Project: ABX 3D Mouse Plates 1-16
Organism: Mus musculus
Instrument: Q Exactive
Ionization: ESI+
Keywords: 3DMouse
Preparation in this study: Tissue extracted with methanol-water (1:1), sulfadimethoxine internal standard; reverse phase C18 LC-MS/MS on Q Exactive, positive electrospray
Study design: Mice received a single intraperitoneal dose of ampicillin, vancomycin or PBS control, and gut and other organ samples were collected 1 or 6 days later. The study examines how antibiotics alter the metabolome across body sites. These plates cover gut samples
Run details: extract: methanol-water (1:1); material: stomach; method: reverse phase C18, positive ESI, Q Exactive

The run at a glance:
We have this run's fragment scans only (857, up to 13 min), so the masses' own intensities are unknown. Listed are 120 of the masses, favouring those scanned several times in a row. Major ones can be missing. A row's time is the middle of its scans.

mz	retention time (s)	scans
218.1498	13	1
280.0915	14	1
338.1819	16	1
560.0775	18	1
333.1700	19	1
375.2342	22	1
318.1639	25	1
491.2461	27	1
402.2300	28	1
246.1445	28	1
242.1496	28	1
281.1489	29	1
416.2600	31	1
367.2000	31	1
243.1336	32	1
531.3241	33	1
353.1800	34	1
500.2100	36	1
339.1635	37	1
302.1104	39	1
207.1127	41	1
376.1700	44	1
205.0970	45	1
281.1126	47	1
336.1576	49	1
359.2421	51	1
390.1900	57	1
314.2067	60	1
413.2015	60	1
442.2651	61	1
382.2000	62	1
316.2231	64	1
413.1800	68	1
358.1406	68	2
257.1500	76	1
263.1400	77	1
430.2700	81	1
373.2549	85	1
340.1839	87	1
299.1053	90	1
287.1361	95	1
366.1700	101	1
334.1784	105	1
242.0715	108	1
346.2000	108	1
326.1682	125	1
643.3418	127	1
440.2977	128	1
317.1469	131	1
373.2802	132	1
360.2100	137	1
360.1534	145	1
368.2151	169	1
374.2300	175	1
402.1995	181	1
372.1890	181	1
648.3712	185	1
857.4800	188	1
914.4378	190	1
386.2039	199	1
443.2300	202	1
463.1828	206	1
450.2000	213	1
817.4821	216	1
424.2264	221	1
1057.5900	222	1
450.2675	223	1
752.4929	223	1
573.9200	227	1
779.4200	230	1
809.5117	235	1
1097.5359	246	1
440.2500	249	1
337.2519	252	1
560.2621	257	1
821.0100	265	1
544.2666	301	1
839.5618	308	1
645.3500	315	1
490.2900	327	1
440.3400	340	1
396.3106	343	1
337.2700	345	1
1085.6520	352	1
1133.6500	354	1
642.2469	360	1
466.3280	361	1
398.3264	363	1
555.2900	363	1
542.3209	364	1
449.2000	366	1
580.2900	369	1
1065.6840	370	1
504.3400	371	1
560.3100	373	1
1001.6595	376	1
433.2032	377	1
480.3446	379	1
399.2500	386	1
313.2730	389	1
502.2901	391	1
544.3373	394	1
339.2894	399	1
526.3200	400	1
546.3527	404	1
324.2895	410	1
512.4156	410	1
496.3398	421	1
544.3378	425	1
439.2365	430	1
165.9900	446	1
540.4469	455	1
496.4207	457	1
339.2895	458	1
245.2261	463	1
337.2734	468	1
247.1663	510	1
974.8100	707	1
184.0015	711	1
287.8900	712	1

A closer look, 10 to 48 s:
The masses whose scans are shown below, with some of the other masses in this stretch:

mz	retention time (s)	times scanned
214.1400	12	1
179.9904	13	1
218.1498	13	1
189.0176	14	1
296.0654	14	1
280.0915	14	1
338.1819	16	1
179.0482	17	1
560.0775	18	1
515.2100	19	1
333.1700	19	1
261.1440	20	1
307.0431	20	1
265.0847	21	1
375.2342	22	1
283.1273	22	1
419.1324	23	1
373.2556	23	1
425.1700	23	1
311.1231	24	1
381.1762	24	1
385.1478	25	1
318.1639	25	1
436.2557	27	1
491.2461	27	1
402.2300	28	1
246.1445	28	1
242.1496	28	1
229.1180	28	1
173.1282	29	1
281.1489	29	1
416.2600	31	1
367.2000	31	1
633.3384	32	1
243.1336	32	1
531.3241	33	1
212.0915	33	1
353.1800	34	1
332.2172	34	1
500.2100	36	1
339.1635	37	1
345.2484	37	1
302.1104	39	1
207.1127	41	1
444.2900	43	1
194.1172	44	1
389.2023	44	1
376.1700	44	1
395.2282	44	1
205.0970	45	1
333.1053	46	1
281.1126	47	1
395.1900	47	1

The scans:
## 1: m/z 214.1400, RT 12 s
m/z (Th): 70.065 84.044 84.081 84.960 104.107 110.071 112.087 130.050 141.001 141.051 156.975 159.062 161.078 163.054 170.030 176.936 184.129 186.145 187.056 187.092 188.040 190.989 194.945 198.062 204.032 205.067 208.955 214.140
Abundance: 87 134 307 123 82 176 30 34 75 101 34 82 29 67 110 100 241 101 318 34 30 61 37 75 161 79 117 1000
Mass differences fit CO to 186.145, CH2O to 184.129. Low-mass fragments fit 104.107 C5H14NO+.

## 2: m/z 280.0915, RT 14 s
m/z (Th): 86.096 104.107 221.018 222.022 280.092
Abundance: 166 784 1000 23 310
Glycero-3-phosphocholine, C[N+](C)(C)CCOP(=O)([O-])OCC(O)CO; C8H20NO6P, [M+Na]+. No standard was run.
Assigned peaks: 86.096 = C5H12N+ loss of C3H8NaO6P; 104.107 = C5H14NO+ choline; 221.018 = C5H11NaO6P+ from *CCOP(=O)([O-])OCC(O)CO; 280.092 = precursor
Structure candidates for C8H20NO6P [M+Na]+, most likely first: Glycero-3-phosphocholine, C[N+](C)(C)CCOP(=O)([O-])OCC(O)CO (98%); other (2%)

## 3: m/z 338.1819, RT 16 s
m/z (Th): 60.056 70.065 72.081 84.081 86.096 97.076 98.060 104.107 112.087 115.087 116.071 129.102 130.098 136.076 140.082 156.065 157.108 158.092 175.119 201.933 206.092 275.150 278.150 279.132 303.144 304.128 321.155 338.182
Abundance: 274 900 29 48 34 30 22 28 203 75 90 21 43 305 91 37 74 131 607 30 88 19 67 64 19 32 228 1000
Composition C15H24N5O4+; not identified further.
Assigned peaks: 70.065 = C4H8N+; 84.081 = C5H10N+; 112.087 = C5H10N3+; 115.087 = C5H11N2O+; 116.071 = C5H10NO2+; 130.098 = C5H12N3O+; 136.076 = C8H10NO+; 140.082 = C6H10N3O+ loss of C9H14N2O3; 156.065 = C7H10NO3+ loss of C8H14N4O; 157.108 = C6H13N4O+ loss of C9H11NO3; 158.092 = C6H12N3O2+ loss of C9H12N2O2; 175.119 = C6H15N4O2+ loss of C9H9NO2; 206.092 = C10H12N3O2+ loss of C5H12N2O2; 278.150 = C14H20N3O3+ loss of CH4N2O; 321.155 = C15H21N4O4+ loss of NH3; 338.182 = precursor

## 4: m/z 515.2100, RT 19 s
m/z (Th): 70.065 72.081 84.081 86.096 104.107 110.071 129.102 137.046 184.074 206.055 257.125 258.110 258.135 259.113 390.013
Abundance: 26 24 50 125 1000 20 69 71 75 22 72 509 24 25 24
Comes out with scan 2, and together they fit one molecule, C8H20NO6P, as [M+Na]+ there and [2M+H]+ here. So this ion is probably C16H41N2O12P2+.
Assigned peaks: 84.081 = C5H10N+; 86.096 = C5H12N+; 104.107 = C5H14NO+; 184.074 = C5H15NO4P+; 258.110 = C8H21NO6P+

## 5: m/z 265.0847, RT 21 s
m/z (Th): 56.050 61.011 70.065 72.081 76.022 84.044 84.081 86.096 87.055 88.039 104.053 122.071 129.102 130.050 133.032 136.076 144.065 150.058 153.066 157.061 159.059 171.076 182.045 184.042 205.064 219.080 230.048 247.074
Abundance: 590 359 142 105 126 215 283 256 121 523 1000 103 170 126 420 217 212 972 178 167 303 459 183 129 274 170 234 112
Ion C9H17N2O5S+, likely [M+H]+ of C9H16N2O5S; structure open.
Assigned peaks: 56.050 = C3H6N+; 61.011 = C2H5S+; 70.065 = C4H8N+ loss of C5H9NO5S; 72.081 = C4H10N+ loss of C5H7NO5S; 76.022 = C2H6NS+ loss of C7H11NO5; 84.044 = C4H6NO+ loss of C5H11NO4S; 84.081 = C5H10N+ loss of C4H7NO5S; 86.096 = C5H12N+ loss of C4H5NO5S; 87.055 = C3H7N2O+ loss of C6H10O4S; 88.039 = C3H6NO2+ loss of C6H11NO3S; 104.053 = C4H10NS+ loss of C5H7NO5; 130.050 = C5H8NO3+ loss of C4H9NO2S; 133.032 = C5H9O2S+ loss of C4H8N2O3; 136.076 = C8H10NO+; 144.065 = C6H10NO3+ loss of C3H7NO2S; 150.058 = C5H12NO2S+ loss of C4H5NO3; 153.066 = C7H9N2O2+; 157.061 = C6H9N2O3+ loss of C3H8O2S; 159.059 = C6H11N2OS+ loss of C3H6O4; 171.076 = C7H11N2O3+ loss of C2H6O2S; 182.045 = C8H8NO4+; 184.042 = C8H10NO2S+; 205.064 = C7H13N2O3S+ loss of C2H4O2; 219.080 = C8H15N2O3S+ loss of CH2O2; 230.048 = C9H12NO4S+ loss of H2O + NH3; 247.074 = C9H15N2O4S+ loss of H2O
Structure candidates for C9H16N2O5S [M+H]+, most likely first: Asp-Met, CSCCC(NC(=O)C(N)CC(=O)O)C(=O)O (47%); other (53%)

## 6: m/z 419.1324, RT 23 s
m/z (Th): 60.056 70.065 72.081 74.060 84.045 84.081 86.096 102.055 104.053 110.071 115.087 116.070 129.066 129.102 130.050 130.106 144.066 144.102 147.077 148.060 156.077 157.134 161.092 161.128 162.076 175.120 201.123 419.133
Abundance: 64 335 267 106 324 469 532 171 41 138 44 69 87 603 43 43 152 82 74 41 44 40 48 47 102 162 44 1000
Candidate ion formulas, none certain: C15H24N4O8P+ 0.15. Low-mass fragments fit 161.092 C6H13N2O3+, 157.134 C8H17N2O+, 156.077 C6H10N3O2+, 147.077 C5H11N2O3+, 144.102 C7H14NO2+, 144.066 C6H10NO3+, 130.050 C5H8NO3+, 129.066 C5H9N2O2+, 116.070 C5H10NO2+, 115.087 C5H11N2O+, 110.071 C5H8N3+, 102.055 C4H8NO2+, 86.096 C5H12N+, 84.081 C5H10N+, 84.045 C4H6NO+, 74.060 C3H8NO+, 72.081 C4H10N+, 70.065 C4H8N+.

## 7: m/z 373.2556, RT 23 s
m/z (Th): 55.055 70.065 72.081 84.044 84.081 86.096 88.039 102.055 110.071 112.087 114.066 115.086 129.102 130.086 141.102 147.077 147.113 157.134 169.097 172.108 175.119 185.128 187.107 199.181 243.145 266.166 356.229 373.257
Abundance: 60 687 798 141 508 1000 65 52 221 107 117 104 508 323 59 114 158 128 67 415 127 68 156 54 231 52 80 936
Tentative composition C16H33N6O4+.
Assigned peaks: 55.055 = C4H7+; 70.065 = C4H8N+; 72.081 = C4H10N+; 84.044 = C4H6NO+; 84.081 = C5H10N+; 86.096 = C5H12N+; 88.039 = C3H6NO2+; 102.055 = C4H8NO2+; 110.071 = C5H8N3+; 112.087 = C5H10N3+; 114.066 = C4H8N3O+; 115.086 = C5H11N2O+; 130.086 = C6H12NO2+; 141.102 = C7H13N2O+; 147.077 = C5H11N2O3+; 147.113 = C6H15N2O2+; 157.134 = C8H17N2O+; 169.097 = C8H13N2O2+; 172.108 = C7H14N3O2+; 175.119 = C6H15N4O2+ loss of C10H18N2O2; 185.128 = C9H17N2O2+ loss of C7H16N4O2; 187.107 = C8H15N2O3+ loss of C8H18N4O; 199.181 = C11H23N2O+ loss of C5H10N4O3; 243.145 = C10H19N4O3+ loss of C6H14N2O; 356.229 = C16H30N5O4+ loss of NH3; 373.257 = precursor

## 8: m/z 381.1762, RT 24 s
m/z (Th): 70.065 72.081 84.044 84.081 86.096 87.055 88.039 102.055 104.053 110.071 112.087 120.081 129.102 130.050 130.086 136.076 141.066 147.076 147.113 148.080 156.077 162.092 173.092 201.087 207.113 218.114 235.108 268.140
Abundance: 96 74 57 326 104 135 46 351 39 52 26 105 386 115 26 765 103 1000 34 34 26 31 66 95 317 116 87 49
[M+H]+ of C17H24N4O6; a weak lead is Tyr-Ala-Gln, CC(NC(=O)C(N)Cc1ccc(O)cc1)C(=O)NC(CCC(N)=O)C(=O)O or something close to it.
Assigned peaks: 70.065 = C4H8N+; 72.081 = C4H10N+; 84.044 = C4H6NO+; 84.081 = C5H10N+; 86.096 = C5H12N+; 87.055 = C3H7N2O+; 88.039 = C3H6NO2+; 102.055 = C4H8NO2+; 110.071 = C5H8N3+; 130.050 = C5H8NO3+; 136.076 = C8H10NO+; 141.066 = C6H9N2O2+; 147.076 = C5H11N2O3+; 173.092 = C7H13N2O3+; 201.087 = C8H13N2O4+ loss of C9H12N2O2; 207.113 = C11H15N2O2+ loss of C6H10N2O4; 218.114 = C8H16N3O4+ loss of C9H9NO2; 235.108 = C12H15N2O3+ loss of C5H10N2O3

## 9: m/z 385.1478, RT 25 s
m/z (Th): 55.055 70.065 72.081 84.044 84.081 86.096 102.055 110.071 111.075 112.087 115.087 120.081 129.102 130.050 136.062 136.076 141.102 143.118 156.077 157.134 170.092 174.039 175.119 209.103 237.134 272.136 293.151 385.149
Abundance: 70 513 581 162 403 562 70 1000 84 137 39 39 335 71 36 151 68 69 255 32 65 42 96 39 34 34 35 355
Low-mass fragments fit 170.092 C7H12N3O2+, 156.077 C6H10N3O2+, 143.118 C7H15N2O+, 141.102 C7H13N2O+, 136.076 C8H10NO+, 130.050 C5H8NO3+, 112.087 C5H10N3+, 110.071 C5H8N3+, 102.055 C4H8NO2+, 86.096 C5H12N+, 84.081 C5H10N+, 84.044 C4H6NO+, 72.081 C4H10N+, 70.065 C4H8N+, 55.055 C4H7+.

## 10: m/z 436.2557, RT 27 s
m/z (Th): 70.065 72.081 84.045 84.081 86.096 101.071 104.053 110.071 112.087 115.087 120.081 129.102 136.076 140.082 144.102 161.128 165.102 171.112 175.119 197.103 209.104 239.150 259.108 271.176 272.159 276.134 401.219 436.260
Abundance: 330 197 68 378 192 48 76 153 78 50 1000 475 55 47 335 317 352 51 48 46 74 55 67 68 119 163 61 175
Tentative composition C21H34N5O5+.
Assigned peaks: 70.065 = C4H8N+; 72.081 = C4H10N+; 84.045 = C4H6NO+; 84.081 = C5H10N+; 86.096 = C5H12N+; 101.071 = C4H9N2O+; 110.071 = C5H8N3+; 112.087 = C5H10N3+; 115.087 = C5H11N2O+; 136.076 = C8H10NO+; 140.082 = C6H10N3O+; 144.102 = C7H14NO2+; 161.128 = C7H17N2O2+; 165.102 = C9H13N2O+; 171.112 = C8H15N2O2+; 175.119 = C6H15N4O2+; 197.103 = C8H13N4O2+; 209.104 = C9H13N4O2+; 239.150 = C11H19N4O2+ loss of C10H15NO3; 259.108 = C14H15N2O3+ loss of C7H19N3O2; 271.176 = C12H23N4O3+ loss of C9H11NO2; 276.134 = C14H18N3O3+ loss of C7H16N2O2; 401.219 = C21H29N4O4+ loss of H2O + NH3; 436.260 = precursor

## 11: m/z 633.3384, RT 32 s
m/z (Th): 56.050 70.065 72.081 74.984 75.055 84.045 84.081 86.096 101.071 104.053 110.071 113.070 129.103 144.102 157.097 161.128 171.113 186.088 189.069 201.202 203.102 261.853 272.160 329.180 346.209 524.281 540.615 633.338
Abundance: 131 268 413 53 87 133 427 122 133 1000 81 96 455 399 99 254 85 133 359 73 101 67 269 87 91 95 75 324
Composition C26H49N8O8S+; not identified further. This ion alone may not settle the call.
Assigned peaks: 56.050 = C3H6N+; 70.065 = C4H8N+; 72.081 = C4H10N+; 75.055 = C2H7N2O+; 84.045 = C4H6NO+; 84.081 = C5H10N+; 86.096 = C5H12N+; 101.071 = C4H9N2O+; 104.053 = C4H10NS+; 110.071 = C5H8N3+; 113.070 = C5H9N2O+; 144.102 = C7H14NO2+; 157.097 = C7H13N2O2+; 161.128 = C7H17N2O2+; 171.113 = C8H15N2O2+; 186.088 = C7H12N3O3+; 203.102 = C8H15N2O4+; 272.160 = C12H22N3O4+; 329.180 = C18H25N4S+; 346.209 = C14H28N5O5+; 524.281 = C23H38N7O7+; 633.338 = precursor

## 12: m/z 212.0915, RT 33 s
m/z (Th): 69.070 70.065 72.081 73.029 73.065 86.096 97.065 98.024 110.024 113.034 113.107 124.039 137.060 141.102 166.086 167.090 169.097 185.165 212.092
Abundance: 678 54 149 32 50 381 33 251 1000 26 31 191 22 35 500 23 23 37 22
Ion C10H14NO4+, likely [M+H]+ of C10H13NO4; structure open.
Assigned peaks: 69.070 = C5H9+ loss of C5H5NO4; 70.065 = C4H8N+ loss of C6H6O4; 72.081 = C4H10N+ loss of C6H4O4; 73.065 = C4H9O+ loss of C6H5NO3; 98.024 = C4H4NO2+ loss of C6H10O2; 110.024 = C5H4NO2+ loss of C5H10O2; 124.039 = C6H6NO2+ loss of C4H8O2; 166.086 = C9H12NO2+ loss of CH2O2; 212.092 = precursor
Structure candidates for C10H13NO4 [M+H]+, most likely first: 2-(2,5-dioxopyrrol-1-yl)-4-methylpentanoic acid, CC(C)CC(C(=O)O)N1C(=O)C=CC1=O (18%); 2-(2,5-dioxopyrrol-1-yl)-3-methylpentanoic acid, CCC(C)C(C(=O)O)N1C(=O)C=CC1=O (8%); other (74%)

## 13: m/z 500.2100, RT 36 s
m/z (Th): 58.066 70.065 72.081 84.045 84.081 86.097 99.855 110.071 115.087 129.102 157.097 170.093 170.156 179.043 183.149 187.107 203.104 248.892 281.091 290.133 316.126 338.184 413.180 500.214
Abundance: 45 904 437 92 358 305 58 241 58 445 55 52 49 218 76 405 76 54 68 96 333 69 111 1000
Ion C22H31N5NaO7+, likely [M+Na]+ of C22H31N5O7; structure open. This ion alone may not settle the call.
Assigned peaks: 58.066 = C3H8N+; 70.065 = C4H8N+; 72.081 = C4H10N+; 84.045 = C4H6NO+; 84.081 = C5H10N+; 86.097 = C5H12N+; 110.071 = C5H8N3+; 115.087 = C5H11N2O+; 157.097 = C7H13N2O2+; 170.093 = C7H12N3O2+; 179.043 = C6H8N2NaO3+; 183.149 = C10H19N2O+; 187.107 = C8H15N2O3+; 281.091 = C14H14N2NaO3+; 338.184 = C18H25N3NaO2+ loss of C4H6N2O5; 413.180 = C19H26N4NaO5+ loss of C3H5NO2; 500.214 = precursor

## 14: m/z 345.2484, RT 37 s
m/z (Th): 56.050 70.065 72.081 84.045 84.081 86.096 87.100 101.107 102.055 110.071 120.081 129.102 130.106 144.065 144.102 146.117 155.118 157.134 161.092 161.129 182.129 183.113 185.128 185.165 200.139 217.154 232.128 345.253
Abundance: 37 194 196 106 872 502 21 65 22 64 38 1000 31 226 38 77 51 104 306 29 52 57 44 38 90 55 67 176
Ion C16H33N4O4+, likely [M+H]+ of C16H32N4O4; structure open.
Assigned peaks: 70.065 = C4H8N+; 72.081 = C4H10N+; 84.045 = C4H6NO+; 84.081 = C5H10N+; 86.096 = C5H12N+; 101.107 = C5H13N2+; 110.071 = C5H8N3+; 144.065 = C6H10NO3+; 146.117 = C7H16NO2+ loss of C9H17N3O2; 155.118 = C8H15N2O+ loss of C8H18N2O3; 157.134 = C8H17N2O+ loss of C8H16N2O3; 161.092 = C6H13N2O3+ loss of C10H20N2O; 182.129 = C9H16N3O+ loss of C7H17NO3; 183.113 = C9H15N2O2+ loss of C7H18N2O2; 185.128 = C9H17N2O2+ loss of C7H16N2O2; 200.139 = C9H18N3O2+ loss of C7H15NO2; 217.154 = C10H21N2O3+ loss of C6H12N2O; 345.253 = precursor

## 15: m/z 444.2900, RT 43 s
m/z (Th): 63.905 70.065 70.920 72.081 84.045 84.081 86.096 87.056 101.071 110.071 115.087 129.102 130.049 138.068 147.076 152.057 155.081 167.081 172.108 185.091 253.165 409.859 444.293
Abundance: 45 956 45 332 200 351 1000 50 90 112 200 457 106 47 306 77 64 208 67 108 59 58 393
Low-mass fragments fit 172.108 C7H14N3O2+, 167.081 C8H11N2O2+, 155.081 C7H11N2O2+, 147.076 C5H11N2O3+, 115.087 C5H11N2O+, 110.071 C5H8N3+, 101.071 C4H9N2O+, 87.056 C3H7N2O+, 86.096 C5H12N+, 84.081 C5H10N+, 84.045 C4H6NO+, 72.081 C4H10N+, 70.065 C4H8N+.

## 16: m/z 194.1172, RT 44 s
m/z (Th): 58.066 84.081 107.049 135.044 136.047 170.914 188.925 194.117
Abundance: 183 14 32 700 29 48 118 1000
[M]+ of C11H16NO2; a weak lead is (4-carboxyphenyl)methyl-trimethylazanium, C[N+](C)(C)Cc1ccc(C(=O)O)cc1 or something close to it.
Assigned peaks: 58.066 = C3H8N+ loss of C8H8O2; 107.049 = C7H7O+ loss of C4H9NO; 135.044 = C8H7O2+ loss of C3H9N; 194.117 = precursor
Structure candidates for C11H16NO2 [M]+, most likely first: (4-carboxyphenyl)methyl-trimethylazanium, C[N+](C)(C)Cc1ccc(C(=O)O)cc1 (42%); (3-carboxyphenyl)methyl-trimethylazanium, C[N+](C)(C)Cc1cccc(C(=O)O)c1 (3%); other (55%)

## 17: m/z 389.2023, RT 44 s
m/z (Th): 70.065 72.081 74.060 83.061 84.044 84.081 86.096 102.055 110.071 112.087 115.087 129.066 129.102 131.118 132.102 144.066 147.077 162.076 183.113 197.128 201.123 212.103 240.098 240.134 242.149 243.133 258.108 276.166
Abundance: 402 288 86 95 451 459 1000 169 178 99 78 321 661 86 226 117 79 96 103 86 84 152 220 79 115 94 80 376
Ion C16H29N4O7+, likely [M+H]+ of C16H28N4O7; structure open.
Assigned peaks: 70.065 = C4H8N+; 72.081 = C4H10N+; 74.060 = C3H8NO+; 83.061 = C4H7N2+; 84.044 = C4H6NO+; 84.081 = C5H10N+; 86.096 = C5H12N+; 102.055 = C4H8NO2+; 110.071 = C5H8N3+; 112.087 = C5H10N3+; 115.087 = C5H11N2O+; 129.066 = C5H9N2O2+; 131.118 = C6H15N2O+; 132.102 = C6H14NO2+; 144.066 = C6H10NO3+; 147.077 = C5H11N2O3+; 162.076 = C6H12NO4+; 183.113 = C9H15N2O2+; 197.128 = C10H17N2O2+ loss of C6H12N2O5; 201.123 = C9H17N2O3+ loss of C7H12N2O4; 212.103 = C9H14N3O3+ loss of C7H15NO4; 240.098 = C10H14N3O4+ loss of C6H15NO3; 240.134 = C11H18N3O3+ loss of C5H11NO4; 242.149 = C11H20N3O3+ loss of C5H9NO4; 243.133 = C11H19N2O4+ loss of C5H10N2O3; 258.108 = C10H16N3O5+ loss of C6H13NO2
Structure candidates for C16H28N4O7 [M+H]+, most likely first: Gln-Glu-Ile, CCC(C)C(NC(=O)C(CCC(=O)O)NC(=O)C(N)CCC(N)=O)C(=O)O (7%); Gln-Glu-Leu, CC(C)CC(NC(=O)C(CCC(=O)O)NC(=O)C(N)CCC(N)=O)C(=O)O (6%); Glu-Gln-Leu, CC(C)CC(NC(=O)C(CCC(N)=O)NC(=O)C(N)CCC(=O)O)C(=O)O (3%); other (84%)

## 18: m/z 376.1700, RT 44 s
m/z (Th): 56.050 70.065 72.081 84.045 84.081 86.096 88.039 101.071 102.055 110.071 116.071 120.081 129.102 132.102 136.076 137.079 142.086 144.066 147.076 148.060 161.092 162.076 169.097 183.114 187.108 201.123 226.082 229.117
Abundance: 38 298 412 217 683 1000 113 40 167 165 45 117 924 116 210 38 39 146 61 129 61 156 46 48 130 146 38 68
[M+H]+ of C15H25N3O8; a weak lead is Leu-Asp-Glu, CC(C)CC(N)C(=O)NC(CC(=O)O)C(=O)NC(CCC(=O)O)C(=O)O or something close to it.
Assigned peaks: 70.065 = C4H8N+; 72.081 = C4H10N+; 84.045 = C4H6NO+; 84.081 = C5H10N+; 86.096 = C5H12N+; 88.039 = C3H6NO2+; 101.071 = C4H9N2O+; 102.055 = C4H8NO2+; 110.071 = C5H8N3+; 116.071 = C5H10NO2+; 132.102 = C6H14NO2+; 136.076 = C8H10NO+; 144.066 = C6H10NO3+; 147.076 = C5H11N2O3+; 148.060 = C5H10NO4+; 161.092 = C6H13N2O3+; 162.076 = C6H12NO4+; 169.097 = C8H13N2O2+; 183.114 = C9H15N2O2+ loss of C6H11NO6; 187.108 = C8H15N2O3+ loss of C7H11NO5; 201.123 = C9H17N2O3+ loss of C6H9NO5

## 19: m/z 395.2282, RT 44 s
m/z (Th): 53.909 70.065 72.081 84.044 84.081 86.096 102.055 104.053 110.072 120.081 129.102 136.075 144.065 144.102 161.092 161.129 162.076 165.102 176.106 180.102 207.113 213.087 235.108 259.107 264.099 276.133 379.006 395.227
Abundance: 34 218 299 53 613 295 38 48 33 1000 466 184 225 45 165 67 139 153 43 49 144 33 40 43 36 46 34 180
Tentative composition C19H31N4O5+.
Assigned peaks: 70.065 = C4H8N+; 72.081 = C4H10N+; 84.044 = C4H6NO+; 84.081 = C5H10N+; 86.096 = C5H12N+; 136.075 = C8H10NO+; 144.065 = C6H10NO3+; 144.102 = C7H14NO2+; 161.092 = C6H13N2O3+; 161.129 = C7H17N2O2+; 162.076 = C6H12NO4+; 165.102 = C9H13N2O+; 180.102 = C10H14NO2+; 207.113 = C11H15N2O2+ loss of C8H16N2O3; 235.108 = C12H15N2O3+ loss of C7H16N2O2; 276.133 = C14H18N3O3+ loss of C5H13NO2; 395.227 = precursor
Structure candidates for C19H30N4O5 [M+H]+, most likely first: Lys-Phe-Thr, CC(O)C(NC(=O)C(Cc1ccccc1)NC(=O)C(N)CCCCN)C(=O)O (9%); Phe-Lys-Thr, CC(O)C(NC(=O)C(CCCCN)NC(=O)C(N)Cc1ccccc1)C(=O)O (8%); Lys-Thr-Phe, CC(O)C(NC(=O)C(N)CCCCN)C(=O)NC(Cc1ccccc1)C(=O)O (6%); Thr-Lys-Phe, CC(O)C(N)C(=O)NC(CCCCN)C(=O)NC(Cc1ccccc1)C(=O)O (5%); threonylphenylalanyllysine, CC(O)C(N)C(=O)NC(Cc1ccccc1)C(=O)NC(CCCCN)C(=O)O (4%); other (68%)

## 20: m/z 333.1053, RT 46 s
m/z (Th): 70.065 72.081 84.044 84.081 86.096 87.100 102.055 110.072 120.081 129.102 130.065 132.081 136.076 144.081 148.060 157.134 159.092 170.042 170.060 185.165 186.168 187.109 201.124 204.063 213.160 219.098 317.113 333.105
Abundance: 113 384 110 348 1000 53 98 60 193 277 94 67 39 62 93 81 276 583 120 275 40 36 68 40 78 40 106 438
Ion C14H18N2NaO6+, likely [M+Na]+ of C14H18N2O6; structure open. Class: Carboxylic acids and derivatives.
Assigned peaks: 70.065 = C4H8N+; 72.081 = C4H10N+; 84.044 = C4H6NO+; 84.081 = C5H10N+; 86.096 = C5H12N+; 102.055 = C4H8NO2+; 130.065 = C9H8N+; 132.081 = C9H10N+; 144.081 = C10H10N+ loss of C4H8NNaO6; 148.060 = C5H10NO4+ loss of C9H8NNaO2; 159.092 = C10H11N2+ loss of C4H7NaO6; 170.042 = C5H9NNaO4+ loss of C9H9NO2; 170.060 = C11H8NO+; 219.098 = C8H15N2O5+ loss of C6H3NaO; 333.105 = precursor

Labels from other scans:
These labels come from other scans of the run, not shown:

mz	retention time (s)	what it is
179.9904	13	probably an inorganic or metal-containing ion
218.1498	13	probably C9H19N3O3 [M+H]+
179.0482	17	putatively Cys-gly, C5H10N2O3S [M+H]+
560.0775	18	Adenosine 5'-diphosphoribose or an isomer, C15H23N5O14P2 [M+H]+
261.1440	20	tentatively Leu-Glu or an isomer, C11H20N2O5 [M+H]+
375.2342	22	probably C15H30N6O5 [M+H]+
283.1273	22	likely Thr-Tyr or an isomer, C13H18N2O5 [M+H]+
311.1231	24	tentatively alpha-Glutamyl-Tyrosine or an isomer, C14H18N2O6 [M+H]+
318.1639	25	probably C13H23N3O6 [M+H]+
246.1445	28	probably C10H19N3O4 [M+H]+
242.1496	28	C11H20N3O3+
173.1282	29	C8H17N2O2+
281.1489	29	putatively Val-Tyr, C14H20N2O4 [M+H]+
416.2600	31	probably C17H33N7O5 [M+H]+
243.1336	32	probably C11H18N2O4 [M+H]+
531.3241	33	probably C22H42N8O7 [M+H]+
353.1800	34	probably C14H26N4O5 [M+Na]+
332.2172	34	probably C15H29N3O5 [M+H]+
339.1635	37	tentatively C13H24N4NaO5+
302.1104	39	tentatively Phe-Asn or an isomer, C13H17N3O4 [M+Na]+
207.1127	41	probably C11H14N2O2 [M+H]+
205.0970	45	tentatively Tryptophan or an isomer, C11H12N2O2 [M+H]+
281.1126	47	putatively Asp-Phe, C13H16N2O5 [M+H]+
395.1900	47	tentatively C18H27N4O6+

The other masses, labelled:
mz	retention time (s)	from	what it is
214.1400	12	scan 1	unknown
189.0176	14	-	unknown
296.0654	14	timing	probably [M+K]+ of the molecule that gives 280.0915 (Glycero-3-phosphocholine)
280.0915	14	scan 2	Glycero-3-phosphocholine, C8H20NO6P [M+Na]+
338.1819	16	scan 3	C15H24N5O4+
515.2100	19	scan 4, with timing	probably [2M+H]+ of the molecule that gives 280.0915 (Glycero-3-phosphocholine)
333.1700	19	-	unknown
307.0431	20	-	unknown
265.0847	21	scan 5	probably C9H16N2O5S [M+H]+
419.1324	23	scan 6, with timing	probably [M+K]+ of the molecule that gives 381.1762 (tentatively Tyr-Ala-Gln or an isomer)
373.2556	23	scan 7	tentatively C16H33N6O4+
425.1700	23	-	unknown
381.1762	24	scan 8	tentatively Tyr-Ala-Gln or an isomer, C17H24N4O6 [M+H]+
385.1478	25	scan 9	unknown
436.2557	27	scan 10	tentatively C21H34N5O5+
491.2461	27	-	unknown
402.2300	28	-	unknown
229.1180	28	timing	probably [M+NH4]+ of the molecule that gives 212.0915 (C10H13NO4)
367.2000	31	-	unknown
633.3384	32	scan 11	probably C26H49N8O8S+
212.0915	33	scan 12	probably C10H13NO4 [M+H]+
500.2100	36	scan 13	probably C22H31N5O7 [M+Na]+
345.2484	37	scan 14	probably C16H32N4O4 [M+H]+
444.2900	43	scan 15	unknown
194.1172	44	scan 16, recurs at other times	tentatively (4-carboxyphenyl)methyl-trimethylazanium or an isomer, C11H16NO2 [M]+, usually a lab contaminant (perhaps background, or a peak's tail)
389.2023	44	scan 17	probably C16H28N4O7 [M+H]+
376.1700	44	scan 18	tentatively Leu-Asp-Glu or an isomer, C15H25N3O8 [M+H]+
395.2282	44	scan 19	tentatively C19H31N4O5+
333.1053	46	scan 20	probably C14H18N2O6 [M+Na]+

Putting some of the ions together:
- At 14 s, 3 masses probably come from one molecule, Glycero-3-phosphocholine (C8H20NO6P): 280.0915 [M+Na]+, 296.0654 [M+K]+ and 515.2100 [2M+H]+.
- At 24 s, 2 masses probably come from one molecule, tentatively Tyr-Ala-Gln or an isomer (C17H24N4O6): 381.1762 [M+H]+ and 419.1324 [M+K]+.
- At 33 s, 2 masses probably come from one molecule, C10H13NO4: 212.0915 [M+H]+ and 229.1180 [M+NH4]+.